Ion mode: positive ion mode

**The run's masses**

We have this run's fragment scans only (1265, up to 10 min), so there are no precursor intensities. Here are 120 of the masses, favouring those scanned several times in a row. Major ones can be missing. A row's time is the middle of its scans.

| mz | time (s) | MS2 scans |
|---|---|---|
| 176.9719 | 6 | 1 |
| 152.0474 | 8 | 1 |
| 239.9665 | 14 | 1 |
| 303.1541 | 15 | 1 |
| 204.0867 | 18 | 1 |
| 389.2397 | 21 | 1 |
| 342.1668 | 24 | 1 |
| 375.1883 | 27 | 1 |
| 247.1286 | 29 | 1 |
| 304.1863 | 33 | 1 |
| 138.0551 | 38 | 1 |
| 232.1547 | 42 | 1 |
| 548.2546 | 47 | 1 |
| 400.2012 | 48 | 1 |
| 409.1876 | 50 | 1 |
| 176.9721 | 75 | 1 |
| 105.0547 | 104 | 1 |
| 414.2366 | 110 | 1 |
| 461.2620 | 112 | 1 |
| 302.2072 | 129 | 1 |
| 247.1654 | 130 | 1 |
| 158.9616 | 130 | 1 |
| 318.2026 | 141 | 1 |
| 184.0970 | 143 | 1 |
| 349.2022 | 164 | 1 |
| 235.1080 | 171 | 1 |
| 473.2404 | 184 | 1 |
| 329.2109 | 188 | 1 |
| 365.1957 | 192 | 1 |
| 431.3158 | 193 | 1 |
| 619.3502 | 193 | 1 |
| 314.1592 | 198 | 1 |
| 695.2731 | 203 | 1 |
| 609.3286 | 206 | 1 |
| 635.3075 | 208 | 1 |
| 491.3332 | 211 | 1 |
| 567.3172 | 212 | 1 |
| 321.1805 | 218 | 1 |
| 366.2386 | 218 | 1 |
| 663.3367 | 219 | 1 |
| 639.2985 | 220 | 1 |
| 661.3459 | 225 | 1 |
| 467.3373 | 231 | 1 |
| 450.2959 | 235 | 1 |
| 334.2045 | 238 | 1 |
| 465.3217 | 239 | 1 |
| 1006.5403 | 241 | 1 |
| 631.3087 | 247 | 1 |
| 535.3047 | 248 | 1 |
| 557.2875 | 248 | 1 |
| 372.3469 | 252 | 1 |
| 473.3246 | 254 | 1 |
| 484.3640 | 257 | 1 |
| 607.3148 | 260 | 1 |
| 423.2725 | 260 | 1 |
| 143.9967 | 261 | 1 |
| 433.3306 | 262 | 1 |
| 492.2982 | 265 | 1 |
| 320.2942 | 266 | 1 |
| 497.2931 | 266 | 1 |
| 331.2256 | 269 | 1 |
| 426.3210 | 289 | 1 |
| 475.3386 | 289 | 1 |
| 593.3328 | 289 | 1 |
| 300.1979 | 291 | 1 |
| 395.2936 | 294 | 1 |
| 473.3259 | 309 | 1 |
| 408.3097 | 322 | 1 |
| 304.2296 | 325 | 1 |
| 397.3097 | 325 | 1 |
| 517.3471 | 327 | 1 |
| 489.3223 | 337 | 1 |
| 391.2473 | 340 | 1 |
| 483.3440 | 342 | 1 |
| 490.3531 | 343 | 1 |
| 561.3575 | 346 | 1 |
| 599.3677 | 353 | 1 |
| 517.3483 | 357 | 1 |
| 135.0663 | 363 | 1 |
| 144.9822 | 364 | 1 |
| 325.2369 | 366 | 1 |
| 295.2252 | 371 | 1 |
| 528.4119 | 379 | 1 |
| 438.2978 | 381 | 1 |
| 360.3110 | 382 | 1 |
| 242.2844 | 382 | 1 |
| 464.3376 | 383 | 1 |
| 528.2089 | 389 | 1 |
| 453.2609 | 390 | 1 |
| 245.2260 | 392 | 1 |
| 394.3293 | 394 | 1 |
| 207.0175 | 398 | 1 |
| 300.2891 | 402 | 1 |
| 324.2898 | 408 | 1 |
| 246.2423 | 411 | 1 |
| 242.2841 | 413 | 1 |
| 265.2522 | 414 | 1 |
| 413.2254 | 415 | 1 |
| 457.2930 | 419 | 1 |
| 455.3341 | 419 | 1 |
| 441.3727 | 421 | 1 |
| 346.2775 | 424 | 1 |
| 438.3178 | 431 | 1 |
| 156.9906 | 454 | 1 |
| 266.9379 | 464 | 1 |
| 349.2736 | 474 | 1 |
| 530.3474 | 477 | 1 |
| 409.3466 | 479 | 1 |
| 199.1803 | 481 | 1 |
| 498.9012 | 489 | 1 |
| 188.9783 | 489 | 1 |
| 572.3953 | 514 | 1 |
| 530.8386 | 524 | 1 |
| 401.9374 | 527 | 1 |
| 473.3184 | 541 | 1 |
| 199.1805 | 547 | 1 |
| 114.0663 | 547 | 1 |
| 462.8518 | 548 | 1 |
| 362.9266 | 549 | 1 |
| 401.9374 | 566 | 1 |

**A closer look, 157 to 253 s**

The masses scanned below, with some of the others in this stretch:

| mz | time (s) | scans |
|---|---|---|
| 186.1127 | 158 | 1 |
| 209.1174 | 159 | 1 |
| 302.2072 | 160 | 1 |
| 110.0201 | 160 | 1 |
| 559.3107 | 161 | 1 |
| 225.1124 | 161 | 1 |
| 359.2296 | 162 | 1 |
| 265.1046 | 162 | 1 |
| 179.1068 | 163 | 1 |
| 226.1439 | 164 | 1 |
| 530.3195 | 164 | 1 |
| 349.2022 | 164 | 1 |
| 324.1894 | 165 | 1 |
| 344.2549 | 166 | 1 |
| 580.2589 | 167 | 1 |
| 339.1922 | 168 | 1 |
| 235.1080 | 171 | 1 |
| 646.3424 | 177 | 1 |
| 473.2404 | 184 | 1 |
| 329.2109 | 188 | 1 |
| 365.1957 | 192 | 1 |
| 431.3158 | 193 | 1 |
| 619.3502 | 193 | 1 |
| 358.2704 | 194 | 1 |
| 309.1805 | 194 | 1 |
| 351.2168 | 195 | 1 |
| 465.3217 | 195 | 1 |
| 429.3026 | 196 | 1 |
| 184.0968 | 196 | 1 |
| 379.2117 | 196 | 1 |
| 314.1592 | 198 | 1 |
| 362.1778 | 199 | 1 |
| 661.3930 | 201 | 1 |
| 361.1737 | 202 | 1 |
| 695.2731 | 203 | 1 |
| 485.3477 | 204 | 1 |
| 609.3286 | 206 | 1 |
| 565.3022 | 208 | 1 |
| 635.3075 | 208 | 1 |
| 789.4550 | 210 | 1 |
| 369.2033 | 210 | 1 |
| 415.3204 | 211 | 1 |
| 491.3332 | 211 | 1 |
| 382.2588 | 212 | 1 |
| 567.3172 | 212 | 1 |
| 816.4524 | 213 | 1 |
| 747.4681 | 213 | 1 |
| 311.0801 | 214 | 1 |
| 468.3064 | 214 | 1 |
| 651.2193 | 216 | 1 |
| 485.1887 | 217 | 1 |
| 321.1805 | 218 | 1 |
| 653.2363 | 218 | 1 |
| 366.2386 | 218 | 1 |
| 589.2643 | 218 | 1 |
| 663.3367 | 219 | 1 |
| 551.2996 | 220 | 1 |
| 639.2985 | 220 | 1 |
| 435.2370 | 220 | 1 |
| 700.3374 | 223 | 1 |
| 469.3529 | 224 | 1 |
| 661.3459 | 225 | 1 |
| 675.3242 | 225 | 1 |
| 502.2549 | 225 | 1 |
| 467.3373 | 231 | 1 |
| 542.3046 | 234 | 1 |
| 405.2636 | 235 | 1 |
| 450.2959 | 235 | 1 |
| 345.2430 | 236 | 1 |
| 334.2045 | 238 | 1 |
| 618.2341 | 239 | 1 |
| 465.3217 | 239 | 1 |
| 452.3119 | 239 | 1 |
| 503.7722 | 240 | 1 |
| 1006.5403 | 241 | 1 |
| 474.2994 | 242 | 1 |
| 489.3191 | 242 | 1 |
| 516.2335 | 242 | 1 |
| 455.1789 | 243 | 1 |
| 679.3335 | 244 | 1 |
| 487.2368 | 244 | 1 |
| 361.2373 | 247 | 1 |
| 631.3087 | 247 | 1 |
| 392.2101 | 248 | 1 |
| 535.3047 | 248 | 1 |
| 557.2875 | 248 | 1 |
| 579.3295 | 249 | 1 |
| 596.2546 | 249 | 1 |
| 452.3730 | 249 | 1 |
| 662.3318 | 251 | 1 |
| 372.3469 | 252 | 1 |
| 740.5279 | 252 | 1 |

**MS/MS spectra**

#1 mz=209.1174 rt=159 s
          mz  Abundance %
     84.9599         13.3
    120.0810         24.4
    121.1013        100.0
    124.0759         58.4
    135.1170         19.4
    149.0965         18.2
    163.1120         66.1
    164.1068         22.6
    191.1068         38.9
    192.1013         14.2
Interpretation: Precursor loses H2O to 191.1068, CH2O2 to 163.1120, C2H4O2 to 149.0965, C2H2O3 to 135.1170. Small ions: 163.1120 C11H15O+, 149.0965 C10H13O+, 135.1170 C10H15+, 121.1013 C9H13+. No formula scored well. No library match.

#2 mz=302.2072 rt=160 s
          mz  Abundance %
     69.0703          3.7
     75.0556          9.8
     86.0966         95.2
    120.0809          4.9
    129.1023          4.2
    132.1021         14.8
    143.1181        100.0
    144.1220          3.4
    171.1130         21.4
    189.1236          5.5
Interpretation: Ion C14H28N3O4+, likely [M+H]+ of C14H27N3O4; structure open.
Possible structures for C14H27N3O4 [M+H]+ (probability):
Gly-Ile-Ile, CCC(C)C(NC(=O)C(NC(=O)CN)C(C)CC)C(=O)O: 0.17
Gly-Leu-Ile, CCC(C)C(NC(=O)C(CC(C)C)NC(=O)CN)C(=O)O: 0.05
Gly-Ile-Leu, CCC(C)C(NC(=O)CN)C(=O)NC(CC(C)C)C(=O)O: 0.04
something else: 0.74
Annotated peaks:
75.0556: C2H7N2O+
86.0966: C5H12N+
120.0809: C8H10N+
129.1023: C6H13N2O+ loss of C8H15NO3
132.1021: C6H14NO2+ loss of C8H14N2O2
143.1181: C7H15N2O+ loss of C7H13NO3
171.1130: C8H15N2O2+ loss of C6H13NO2
189.1236: C8H17N2O3+ loss of C6H11NO

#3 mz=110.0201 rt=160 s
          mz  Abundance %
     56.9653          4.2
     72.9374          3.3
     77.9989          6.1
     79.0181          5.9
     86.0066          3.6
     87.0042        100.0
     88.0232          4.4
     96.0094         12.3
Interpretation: Likely inorganic or metal-containing ion. A better scan would help confirm this.

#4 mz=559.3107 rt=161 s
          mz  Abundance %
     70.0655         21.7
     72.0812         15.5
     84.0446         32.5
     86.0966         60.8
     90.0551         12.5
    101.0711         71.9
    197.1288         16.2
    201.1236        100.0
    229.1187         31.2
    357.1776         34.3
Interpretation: Ion C24H43N6O9+, likely [M+H]+ of C24H42N6O9; structure open.
Possible structures for C24H42N6O9 [M+H]+ (probability):
CC(C)CC(NC(=O)C(N)CC(=O)O)C(=O)NC(CCC(N)=O)C(=O)NC(CC(C)C)C(=O)NC(C)C(=O)O (in silico): 0.10
something else: 0.90
Annotated peaks:
70.0655: C4H8N+
72.0812: C4H10N+
84.0446: C4H6NO+
86.0966: C5H12N+
90.0551: C3H8NO2+
101.0711: C4H9N2O+
197.1288: C10H17N2O2+
201.1236: C9H17N2O3+
229.1187: C10H17N2O4+
357.1776: C15H25N4O6+

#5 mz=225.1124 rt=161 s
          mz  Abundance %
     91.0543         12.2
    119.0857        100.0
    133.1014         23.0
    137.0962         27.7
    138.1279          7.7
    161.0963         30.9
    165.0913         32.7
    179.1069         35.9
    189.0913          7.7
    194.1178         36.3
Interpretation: Ion C12H17O4+, likely [M+H]+ of C12H16O4; structure open.
Annotated peaks:
91.0543: C7H7+ loss of C5H10O4
119.0857: C9H11+ loss of C3H6O4
133.1014: C10H13+ loss of C2H4O4
137.0962: C9H13O+ loss of C3H4O3
161.0963: C11H13O+ loss of CH2O2 + H2O
165.0913: C10H13O2+ loss of C2H4O2
179.1069: C11H15O2+ loss of CH2O2
189.0913: C12H13O2+ loss of 2 H2O

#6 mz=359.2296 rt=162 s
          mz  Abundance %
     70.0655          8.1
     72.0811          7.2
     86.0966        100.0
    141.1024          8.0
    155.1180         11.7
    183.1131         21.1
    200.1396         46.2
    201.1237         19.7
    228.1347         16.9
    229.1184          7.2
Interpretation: [M+H]+ of C16H30N4O5; a weak lead is Asn-Leu-Ile, CCC(C)C(NC(=O)C(CC(C)C)NC(=O)C(N)CC(N)=O)C(=O)O or something close to it. Class: Polypeptides.
Annotated peaks:
70.0655: C4H8N+
72.0811: C4H10N+
86.0966: C5H12N+
141.1024: C7H13N2O+
155.1180: C8H15N2O+
183.1131: C9H15N2O2+ loss of C7H16N2O3
200.1396: C9H18N3O2+ loss of C7H13NO3
201.1237: C9H17N2O3+ loss of C7H14N2O2
228.1347: C10H18N3O3+ loss of C6H13NO2
229.1184: C10H17N2O4+ loss of C6H14N2O

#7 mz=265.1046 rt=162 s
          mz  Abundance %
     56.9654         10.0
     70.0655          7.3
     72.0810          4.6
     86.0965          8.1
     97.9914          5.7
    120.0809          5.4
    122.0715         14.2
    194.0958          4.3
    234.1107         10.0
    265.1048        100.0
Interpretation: Small ions: 122.0715 C6H8N3+, 120.0809 C8H10N+, 86.0965 C5H12N+, 72.0810 C4H10N+, 70.0655 C4H8N+. Often a marker: 120.0809 (phenylalanine immonium), 86.0965 (leucine or isoleucine immonium), 70.0655 (proline immonium); isomers are possible. No formula scored well. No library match.

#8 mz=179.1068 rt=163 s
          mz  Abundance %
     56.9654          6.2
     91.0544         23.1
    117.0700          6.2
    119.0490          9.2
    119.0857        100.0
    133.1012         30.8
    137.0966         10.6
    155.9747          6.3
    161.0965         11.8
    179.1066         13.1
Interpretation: Ion C11H15O2+, likely [M+H]+ of C11H14O2; structure open.
Annotated peaks:
91.0544: C7H7+ loss of C4H8O2
117.0700: C9H9+ loss of C2H6O2
119.0490: C8H7O+ loss of C3H8O
119.0857: C9H11+ loss of C2H4O2
133.1012: C10H13+ loss of CH2O2
137.0966: C9H13O+ loss of C2H2O
161.0965: C11H13O+ loss of H2O
179.1066: C11H15O2+ (precursor)

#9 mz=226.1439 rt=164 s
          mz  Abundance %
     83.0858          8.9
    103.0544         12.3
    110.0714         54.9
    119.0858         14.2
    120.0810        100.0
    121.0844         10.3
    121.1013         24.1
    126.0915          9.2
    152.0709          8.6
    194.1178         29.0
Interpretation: Ion formula probably C12H20NO3+.
Annotated peaks:
83.0858: C6H11+ loss of C6H9NO3
103.0544: C8H7+
119.0858: C9H11+ loss of C3H9NO3
120.0810: C8H10N+ loss of C4H10O3
121.1013: C9H13+ loss of C3H7NO3
126.0915: C7H12NO+ loss of C5H8O2
152.0709: C8H10NO2+ loss of C4H10O
194.1178: C11H16NO2+ loss of CH4O

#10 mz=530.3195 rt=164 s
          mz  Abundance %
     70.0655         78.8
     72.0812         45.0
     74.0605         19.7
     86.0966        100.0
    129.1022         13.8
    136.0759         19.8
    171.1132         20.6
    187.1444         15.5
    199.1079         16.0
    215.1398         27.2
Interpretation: Ion C24H44N5O8+, likely [M+H]+ of C24H43N5O8; structure open. A better scan would help confirm this.
Annotated peaks:
70.0655: C4H8N+
72.0812: C4H10N+
74.0605: C3H8NO+
86.0966: C5H12N+
129.1022: C6H13N2O+
136.0759: C8H10NO+
171.1132: C8H15N2O2+
187.1444: C9H19N2O2+
199.1079: C9H15N2O3+
215.1398: C10H19N2O3+

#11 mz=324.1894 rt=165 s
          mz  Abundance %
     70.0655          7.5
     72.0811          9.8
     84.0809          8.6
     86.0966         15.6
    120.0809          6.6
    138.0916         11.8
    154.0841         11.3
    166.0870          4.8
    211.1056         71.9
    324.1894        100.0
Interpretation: Ion C14H27N3NaO4+, likely [M+Na]+ of C14H27N3O4; structure open.
Annotated peaks:
70.0655: C4H8N+
72.0811: C4H10N+
84.0809: C5H10N+
86.0966: C5H12N+
120.0809: C8H10N+
138.0916: C8H12NO+ loss of C6H15N2NaO3
154.0841: C6H13NNaO2+ loss of C8H14N2O2
166.0870: C9H12NO2+
211.1056: C8H16N2NaO3+ loss of C6H11NO
324.1894: C14H27N3NaO4+ (precursor)

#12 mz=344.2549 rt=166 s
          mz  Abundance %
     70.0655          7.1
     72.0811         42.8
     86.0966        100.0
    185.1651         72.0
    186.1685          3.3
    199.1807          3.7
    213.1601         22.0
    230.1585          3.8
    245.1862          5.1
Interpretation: Ion C17H34N3O4+, likely [M+H]+ of C17H33N3O4; structure open. Class: Polypeptides.
Possible structures for C17H33N3O4 [M+H]+ (probability):
Val-Ile-Ile, CCC(C)C(NC(=O)C(NC(=O)C(N)C(C)C)C(C)CC)C(=O)O: 0.06
Val-Ile-Leu, CCC(C)C(NC(=O)C(N)C(C)C)C(=O)NC(CC(C)C)C(=O)O: 0.04
Val-Leu-Ile, CCC(C)C(NC(=O)C(CC(C)C)NC(=O)C(N)C(C)C)C(=O)O: 0.03
something else: 0.87
Annotated peaks:
70.0655: C4H8N+
72.0811: C4H10N+
86.0966: C5H12N+
185.1651: C10H21N2O+ loss of C7H13NO3
213.1601: C11H21N2O2+ loss of C6H13NO2
245.1862: C12H25N2O3+ loss of C5H9NO

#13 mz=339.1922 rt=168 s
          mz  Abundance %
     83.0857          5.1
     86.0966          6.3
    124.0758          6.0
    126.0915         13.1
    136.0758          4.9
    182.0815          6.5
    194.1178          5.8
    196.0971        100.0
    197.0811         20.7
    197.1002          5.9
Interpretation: Ion formula probably C20H28NaO3+. Another ion of the same compound would help confirm this. Much of the strong signal is not assigned to this ion.

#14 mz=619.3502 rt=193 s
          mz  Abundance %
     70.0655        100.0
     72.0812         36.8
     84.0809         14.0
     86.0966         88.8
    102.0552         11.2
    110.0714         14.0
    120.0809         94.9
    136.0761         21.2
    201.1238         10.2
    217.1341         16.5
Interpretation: Small ions: 136.0761 C8H10NO+, 120.0809 C8H10N+, 110.0714 C5H8N3+, 102.0552 C4H8NO2+, 86.0966 C5H12N+, 84.0809 C5H10N+, 72.0812 C4H10N+, 70.0655 C4H8N+. Often a marker: 136.0761 (tyrosine immonium), 120.0809 (phenylalanine immonium), 86.0966 (leucine or isoleucine immonium); isomers are possible. No formula scored well. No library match.

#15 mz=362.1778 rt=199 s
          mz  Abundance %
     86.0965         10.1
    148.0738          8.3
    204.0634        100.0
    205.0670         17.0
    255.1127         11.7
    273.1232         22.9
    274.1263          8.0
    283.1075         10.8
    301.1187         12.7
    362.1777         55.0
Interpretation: Small ions: 86.0965 C5H12N+. No formula scored well. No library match.

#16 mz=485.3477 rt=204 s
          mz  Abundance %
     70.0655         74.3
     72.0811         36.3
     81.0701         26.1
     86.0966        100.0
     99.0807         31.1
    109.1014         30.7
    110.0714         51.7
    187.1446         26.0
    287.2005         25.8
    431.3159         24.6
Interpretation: Precursor loses 3 H2O to 431.3159. Small ions: 110.0714 C5H8N3+, 109.1014 C8H13+, 99.0807 C6H11O+, 86.0966 C5H12N+, 81.0701 C6H9+, 72.0811 C4H10N+, 70.0655 C4H8N+. Often a marker: 110.0714 (histidine immonium), 86.0966 (leucine or isoleucine immonium), 70.0655 (proline immonium); isomers are possible. No formula scored well. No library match.

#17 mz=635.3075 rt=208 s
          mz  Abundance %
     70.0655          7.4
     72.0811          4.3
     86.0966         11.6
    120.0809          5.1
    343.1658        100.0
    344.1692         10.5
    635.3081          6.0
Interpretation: Ion formula probably C34H43N4O8+.
Annotated peaks:
70.0655: C4H8N+
72.0811: C4H10N+
86.0966: C5H12N+
120.0809: C8H10N+
343.1658: C19H23N2O4+
635.3081: C34H43N4O8+ (precursor)

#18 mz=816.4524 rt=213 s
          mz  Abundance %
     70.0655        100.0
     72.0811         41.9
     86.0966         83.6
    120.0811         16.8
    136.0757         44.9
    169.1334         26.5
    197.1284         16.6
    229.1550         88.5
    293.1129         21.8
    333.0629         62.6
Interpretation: Ion C40H62N7O11+, likely [M+H]+ of C40H61N7O11; structure open. Class: Carboxylic acids and derivatives.
Annotated peaks:
70.0655: C4H8N+
72.0811: C4H10N+
86.0966: C5H12N+
120.0811: C8H10N+
136.0757: C8H10NO+
169.1334: C9H17N2O+
197.1284: C10H17N2O2+
229.1550: C11H21N2O3+
293.1129: C14H17N2O5+

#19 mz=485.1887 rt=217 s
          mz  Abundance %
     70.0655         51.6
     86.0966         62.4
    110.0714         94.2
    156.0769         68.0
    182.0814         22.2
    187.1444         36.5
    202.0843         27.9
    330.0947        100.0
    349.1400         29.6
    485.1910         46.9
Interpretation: Small ions: 156.0769 C6H10N3O2+, 110.0714 C5H8N3+, 86.0966 C5H12N+, 70.0655 C4H8N+. Often a marker: 110.0714 (histidine immonium), 86.0966 (leucine or isoleucine immonium), 70.0655 (proline immonium); isomers are possible. No formula scored well. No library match.

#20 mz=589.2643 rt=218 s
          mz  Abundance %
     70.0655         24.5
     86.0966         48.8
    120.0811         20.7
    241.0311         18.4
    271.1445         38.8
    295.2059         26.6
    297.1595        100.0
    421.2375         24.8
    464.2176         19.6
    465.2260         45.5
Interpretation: Small ions: 120.0811 C8H10N+, 86.0966 C5H12N+, 70.0655 C4H8N+. Often a marker: 120.0811 (phenylalanine immonium), 86.0966 (leucine or isoleucine immonium), 70.0655 (proline immonium); isomers are possible. Ranked ion formulas (unconfirmed): C25H42N4O10P+ 0.21. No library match.

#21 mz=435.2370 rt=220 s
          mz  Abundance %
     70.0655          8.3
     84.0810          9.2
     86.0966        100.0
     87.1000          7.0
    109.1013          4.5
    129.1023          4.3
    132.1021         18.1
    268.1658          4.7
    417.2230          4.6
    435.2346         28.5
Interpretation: Small ions: 132.1021 C6H14NO2+, 86.0966 C5H12N+, 84.0810 C5H10N+, 70.0655 C4H8N+. Often a marker: 86.0966 (leucine or isoleucine immonium); isomers are possible. No formula scored well. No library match.

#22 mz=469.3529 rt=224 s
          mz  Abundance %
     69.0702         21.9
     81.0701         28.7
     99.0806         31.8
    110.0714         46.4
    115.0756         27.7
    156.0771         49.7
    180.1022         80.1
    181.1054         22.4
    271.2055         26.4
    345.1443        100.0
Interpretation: Small ions: 156.0771 C6H10N3O2+, 115.0756 C6H11O2+, 110.0714 C5H8N3+, 99.0806 C6H11O+, 81.0701 C6H9+, 69.0702 C5H9+. Often a marker: 110.0714 (histidine immonium); isomers are possible. No formula scored well. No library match.

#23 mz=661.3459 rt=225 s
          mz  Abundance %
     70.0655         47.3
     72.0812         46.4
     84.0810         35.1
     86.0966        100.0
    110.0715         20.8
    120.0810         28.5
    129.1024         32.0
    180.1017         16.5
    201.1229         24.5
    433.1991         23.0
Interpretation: Small ions: 129.1024 C6H13N2O+, 120.0810 C8H10N+, 110.0715 C5H8N3+, 86.0966 C5H12N+, 84.0810 C5H10N+, 72.0812 C4H10N+, 70.0655 C4H8N+. Often a marker: 120.0810 (phenylalanine immonium), 110.0715 (histidine immonium), 86.0966 (leucine or isoleucine immonium); isomers are possible. No formula scored well. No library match.

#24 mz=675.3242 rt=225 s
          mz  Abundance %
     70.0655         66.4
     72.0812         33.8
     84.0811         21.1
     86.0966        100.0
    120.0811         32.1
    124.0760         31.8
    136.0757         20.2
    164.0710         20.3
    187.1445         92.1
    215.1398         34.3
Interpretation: Small ions: 136.0757 C8H10NO+, 124.0760 C7H10NO+, 120.0811 C8H10N+, 86.0966 C5H12N+, 84.0811 C5H10N+, 72.0812 C4H10N+, 70.0655 C4H8N+. Often a marker: 136.0757 (tyrosine immonium), 120.0811 (phenylalanine immonium), 86.0966 (leucine or isoleucine immonium); isomers are possible. No formula scored well. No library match.

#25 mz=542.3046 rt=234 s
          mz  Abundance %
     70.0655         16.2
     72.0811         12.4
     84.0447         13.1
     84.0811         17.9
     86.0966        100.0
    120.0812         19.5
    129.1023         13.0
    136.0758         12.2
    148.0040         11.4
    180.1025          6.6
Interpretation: Small ions: 136.0758 C8H10NO+, 129.1023 C6H13N2O+, 120.0812 C8H10N+, 86.0966 C5H12N+, 84.0811 C5H10N+, 84.0447 C4H6NO+, 72.0811 C4H10N+, 70.0655 C4H8N+. Often a marker: 120.0812 (phenylalanine immonium), 86.0966 (leucine or isoleucine immonium), 84.0811 (lysine or pipecolate immonium); isomers are possible. No formula scored well. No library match.

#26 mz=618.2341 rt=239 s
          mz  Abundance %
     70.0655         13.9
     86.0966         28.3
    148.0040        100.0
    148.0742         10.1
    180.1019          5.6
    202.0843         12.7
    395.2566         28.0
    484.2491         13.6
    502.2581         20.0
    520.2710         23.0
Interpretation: [M+Na]+ of C26H45NO10S2; a weak lead is 3-Sulfocholyltaurine, CC(CCC(=O)NCCS(=O)(=O)O)C1CCC2C3C(O)CC4CC(OS(=O)(=O)O)CCC4(C)C3CC(O)C12C or something close to it. Class: Steroids and steroid derivatives.
Possible structures for C26H45NO10S2 [M+Na]+ (probability):
3-Sulfocholyltaurine, CC(CCC(=O)NCCS(=O)(=O)O)C1CCC2C3C(O)CC4CC(OS(=O)(=O)O)CCC4(C)C3CC(O)C12C: 0.13
CC(CCC(=O)NCCS(=O)(=O)O)C1CCC2C3C(OS(=O)(=O)O)CC4CC(O)CCC4(C)C3CC(O)C12C: 0.09
CC(CCC(=O)NCCS(=O)(=O)O)C1CCC2C3C(OS(=O)(=O)O)C(O)C4CC(O)CCC4(C)C3CCC12C: 0.07
something else: 0.71
Annotated peaks:
70.0655: C4H8N+
86.0966: C5H12N+
148.0742: C7H11NNaO+
180.1019: C10H14NO2+
202.0843: C10H13NNaO2+
520.2710: C26H43NNaO6S+ loss of H2O4S

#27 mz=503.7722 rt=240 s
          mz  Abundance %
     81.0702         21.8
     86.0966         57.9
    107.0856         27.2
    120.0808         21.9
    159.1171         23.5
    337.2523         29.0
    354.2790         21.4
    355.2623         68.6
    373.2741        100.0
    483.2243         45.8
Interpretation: Small ions: 159.1171 C12H15+, 120.0808 C8H10N+, 107.0856 C8H11+, 86.0966 C5H12N+, 81.0702 C6H9+. Often a marker: 120.0808 (phenylalanine immonium), 86.0966 (leucine or isoleucine immonium); isomers are possible. No formula scored well. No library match.

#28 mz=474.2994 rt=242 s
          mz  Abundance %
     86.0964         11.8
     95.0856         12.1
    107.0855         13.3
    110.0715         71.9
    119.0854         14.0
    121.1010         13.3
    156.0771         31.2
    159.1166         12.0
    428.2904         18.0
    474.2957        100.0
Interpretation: Small ions: 159.1166 C12H15+, 121.1010 C9H13+, 119.0854 C9H11+, 110.0715 C5H8N3+, 107.0855 C8H11+, 95.0856 C7H11+, 86.0964 C5H12N+. Often a marker: 110.0715 (histidine immonium), 86.0964 (leucine or isoleucine immonium); isomers are possible. Ranked ion formulas (unconfirmed): C23H44N3O5S+ 0.14. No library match.

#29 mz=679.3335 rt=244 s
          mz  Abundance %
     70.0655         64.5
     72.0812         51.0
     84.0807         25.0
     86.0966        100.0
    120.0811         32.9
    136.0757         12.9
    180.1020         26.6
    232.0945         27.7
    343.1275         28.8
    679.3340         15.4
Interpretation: Small ions: 136.0757 C8H10NO+, 120.0811 C8H10N+, 86.0966 C5H12N+, 84.0807 C5H10N+, 72.0812 C4H10N+, 70.0655 C4H8N+. Often a marker: 120.0811 (phenylalanine immonium), 86.0966 (leucine or isoleucine immonium), 84.0807 (lysine or pipecolate immonium); isomers are possible. No formula scored well. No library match.

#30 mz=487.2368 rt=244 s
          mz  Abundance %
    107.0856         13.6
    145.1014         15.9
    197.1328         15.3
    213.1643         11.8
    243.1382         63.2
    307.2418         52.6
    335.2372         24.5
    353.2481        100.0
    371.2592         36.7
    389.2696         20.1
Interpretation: Ion C24H39O8S+, likely [M+H]+ of C24H38O8S; structure open. Class: Steroids and steroid derivatives.
Annotated peaks:
107.0856: C8H11+
145.1014: C11H13+
197.1328: C15H17+
213.1643: C16H21+
243.1382: C16H19O2+
307.2418: C23H31+
389.2696: C24H37O4+ loss of H2O4S

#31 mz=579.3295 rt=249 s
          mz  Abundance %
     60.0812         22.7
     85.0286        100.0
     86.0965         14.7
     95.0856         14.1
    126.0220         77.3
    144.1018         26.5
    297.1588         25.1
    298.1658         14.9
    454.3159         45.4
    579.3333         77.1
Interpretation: Small ions: 144.1018 C7H14NO2+, 95.0856 C7H11+, 86.0965 C5H12N+, 85.0286 C4H5O2+, 60.0812 C3H10N+. Often a marker: 85.0286 (the acylcarnitine marker); isomers are possible. No formula scored well. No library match.

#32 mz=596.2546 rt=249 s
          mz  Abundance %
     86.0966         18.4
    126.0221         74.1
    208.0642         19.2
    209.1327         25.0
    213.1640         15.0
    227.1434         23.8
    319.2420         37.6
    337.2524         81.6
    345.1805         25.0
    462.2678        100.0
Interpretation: Ion formula C26H46NO10S2+; adduct and structure open. Class: Steroids and steroid derivatives.
Annotated peaks:
86.0966: C5H12N+
126.0221: C2H8NO3S+
208.0642: C7H14NO4S+
209.1327: C16H17+
213.1640: C16H21+
227.1434: C16H19O+
319.2420: C24H31+
337.2524: C24H33O+

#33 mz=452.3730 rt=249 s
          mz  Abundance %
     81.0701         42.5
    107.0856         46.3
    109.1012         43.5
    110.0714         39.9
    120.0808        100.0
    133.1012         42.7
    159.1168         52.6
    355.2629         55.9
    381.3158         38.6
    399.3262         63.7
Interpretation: Ion formula probably C27H50NO4+. Class: Steroids and steroid derivatives.
Annotated peaks:
81.0701: C6H9+
107.0856: C8H11+
109.1012: C8H13+
133.1012: C10H13+
159.1168: C12H15+
381.3158: C27H41O+
399.3262: C27H43O2+ loss of 2 H2O + NH3

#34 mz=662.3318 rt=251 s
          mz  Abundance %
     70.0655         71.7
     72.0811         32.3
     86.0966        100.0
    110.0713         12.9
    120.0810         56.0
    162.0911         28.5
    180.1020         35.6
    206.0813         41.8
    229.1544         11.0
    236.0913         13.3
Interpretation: Small ions: 120.0810 C8H10N+, 110.0713 C5H8N3+, 86.0966 C5H12N+, 72.0811 C4H10N+, 70.0655 C4H8N+. Often a marker: 120.0810 (phenylalanine immonium), 86.0966 (leucine or isoleucine immonium), 70.0655 (proline immonium); isomers are possible. No formula scored well. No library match.

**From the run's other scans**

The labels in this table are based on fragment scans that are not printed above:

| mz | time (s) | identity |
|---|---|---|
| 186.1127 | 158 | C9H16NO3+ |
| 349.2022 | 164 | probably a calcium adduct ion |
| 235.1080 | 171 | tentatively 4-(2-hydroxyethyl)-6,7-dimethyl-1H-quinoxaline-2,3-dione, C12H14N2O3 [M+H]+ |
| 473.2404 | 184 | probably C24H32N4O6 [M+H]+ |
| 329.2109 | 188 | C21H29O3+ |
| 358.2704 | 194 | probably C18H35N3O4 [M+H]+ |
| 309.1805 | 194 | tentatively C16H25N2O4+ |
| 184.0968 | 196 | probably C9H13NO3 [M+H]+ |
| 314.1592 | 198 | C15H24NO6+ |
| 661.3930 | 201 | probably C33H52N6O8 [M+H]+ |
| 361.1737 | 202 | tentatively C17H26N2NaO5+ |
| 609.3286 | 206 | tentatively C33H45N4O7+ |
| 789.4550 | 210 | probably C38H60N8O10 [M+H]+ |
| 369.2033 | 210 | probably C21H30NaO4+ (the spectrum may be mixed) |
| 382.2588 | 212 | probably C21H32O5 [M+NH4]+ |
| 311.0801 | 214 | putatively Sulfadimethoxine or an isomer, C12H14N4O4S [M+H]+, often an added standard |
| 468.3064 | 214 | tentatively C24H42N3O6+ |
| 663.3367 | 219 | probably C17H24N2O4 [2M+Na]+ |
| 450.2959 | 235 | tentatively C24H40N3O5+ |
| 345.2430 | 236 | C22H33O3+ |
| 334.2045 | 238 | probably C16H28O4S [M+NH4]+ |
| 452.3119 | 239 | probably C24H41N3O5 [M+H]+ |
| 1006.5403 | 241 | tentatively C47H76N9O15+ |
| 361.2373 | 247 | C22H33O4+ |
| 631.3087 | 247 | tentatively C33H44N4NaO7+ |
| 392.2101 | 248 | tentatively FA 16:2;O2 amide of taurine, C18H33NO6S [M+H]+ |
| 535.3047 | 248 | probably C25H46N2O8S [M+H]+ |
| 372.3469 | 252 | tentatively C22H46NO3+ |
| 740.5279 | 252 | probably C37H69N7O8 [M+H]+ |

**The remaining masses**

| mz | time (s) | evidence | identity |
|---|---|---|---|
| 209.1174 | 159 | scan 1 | unlabelled |
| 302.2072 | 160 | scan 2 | probably C14H27N3O4 [M+H]+ |
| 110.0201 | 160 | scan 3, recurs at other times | probably an inorganic or metal-containing ion (perhaps background, or a peak's tail) |
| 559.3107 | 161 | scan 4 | probably C24H42N6O9 [M+H]+ |
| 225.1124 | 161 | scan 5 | probably C12H16O4 [M+H]+ |
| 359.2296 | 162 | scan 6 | tentatively Asn-Leu-Ile or an isomer, C16H30N4O5 [M+H]+ |
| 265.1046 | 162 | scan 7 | unlabelled |
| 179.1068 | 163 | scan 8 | probably C11H14O2 [M+H]+ |
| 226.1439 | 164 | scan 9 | tentatively C12H20NO3+ |
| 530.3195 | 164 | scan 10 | probably C24H43N5O8 [M+H]+ |
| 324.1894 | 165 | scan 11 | probably C14H27N3O4 [M+Na]+ |
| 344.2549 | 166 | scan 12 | probably C17H33N3O4 [M+H]+ |
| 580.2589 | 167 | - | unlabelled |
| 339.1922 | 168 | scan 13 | tentatively C20H28NaO3+ (the spectrum may be mixed) |
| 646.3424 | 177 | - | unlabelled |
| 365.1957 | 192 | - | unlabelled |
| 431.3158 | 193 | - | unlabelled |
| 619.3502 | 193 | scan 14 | unlabelled |
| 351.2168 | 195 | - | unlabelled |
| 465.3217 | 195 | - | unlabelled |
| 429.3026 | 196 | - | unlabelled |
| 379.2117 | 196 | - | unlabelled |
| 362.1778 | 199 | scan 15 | unlabelled |
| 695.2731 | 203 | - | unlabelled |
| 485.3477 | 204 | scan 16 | unlabelled |
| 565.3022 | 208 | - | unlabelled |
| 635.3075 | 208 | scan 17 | tentatively C34H43N4O8+ |
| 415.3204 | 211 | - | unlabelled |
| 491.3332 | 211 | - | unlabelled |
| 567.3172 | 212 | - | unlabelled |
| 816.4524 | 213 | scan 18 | probably C40H61N7O11 [M+H]+ |
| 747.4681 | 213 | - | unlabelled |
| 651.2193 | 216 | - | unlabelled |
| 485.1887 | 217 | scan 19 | unlabelled |
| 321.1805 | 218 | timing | probably [M+H]+ of the molecule that gives 663.3367 (C17H24N2O4) |
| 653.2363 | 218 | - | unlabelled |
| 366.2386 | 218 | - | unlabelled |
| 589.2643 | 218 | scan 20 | unlabelled |
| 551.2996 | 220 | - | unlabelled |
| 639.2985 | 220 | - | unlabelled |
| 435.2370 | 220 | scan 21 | unlabelled |
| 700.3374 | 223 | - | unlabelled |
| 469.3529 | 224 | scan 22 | unlabelled |
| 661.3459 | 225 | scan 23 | unlabelled |
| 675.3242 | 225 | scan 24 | unlabelled |
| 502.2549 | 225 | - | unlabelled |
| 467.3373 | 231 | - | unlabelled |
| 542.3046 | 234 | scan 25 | unlabelled |
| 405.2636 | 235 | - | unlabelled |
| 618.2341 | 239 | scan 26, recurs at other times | tentatively 3-Sulfocholyltaurine or an isomer, C26H45NO10S2 [M+Na]+ (perhaps background, or a peak's tail) |
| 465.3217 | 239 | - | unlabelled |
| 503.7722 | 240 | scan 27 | unlabelled |
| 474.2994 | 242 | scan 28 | unlabelled |
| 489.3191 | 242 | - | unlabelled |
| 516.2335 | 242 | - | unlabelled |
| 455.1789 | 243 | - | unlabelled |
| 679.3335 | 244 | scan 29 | unlabelled |
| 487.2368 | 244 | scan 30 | probably C24H38O8S [M+H]+ |
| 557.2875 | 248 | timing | probably [M+Na]+ of the molecule that gives 535.3047 (C25H46N2O8S) |
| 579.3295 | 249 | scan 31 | unlabelled |
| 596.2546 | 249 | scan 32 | C26H46NO10S2+ |
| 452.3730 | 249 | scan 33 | tentatively C27H50NO4+ |
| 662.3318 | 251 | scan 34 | unlabelled |

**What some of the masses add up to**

- At 219 s, 2 masses probably come from one molecule, C17H24N2O4: 663.3367 [2M+Na]+ and 321.1805 [M+H]+.
- At 248 s, 2 masses probably come from one molecule, C25H46N2O8S: 535.3047 [M+H]+ and 557.2875 [M+Na]+.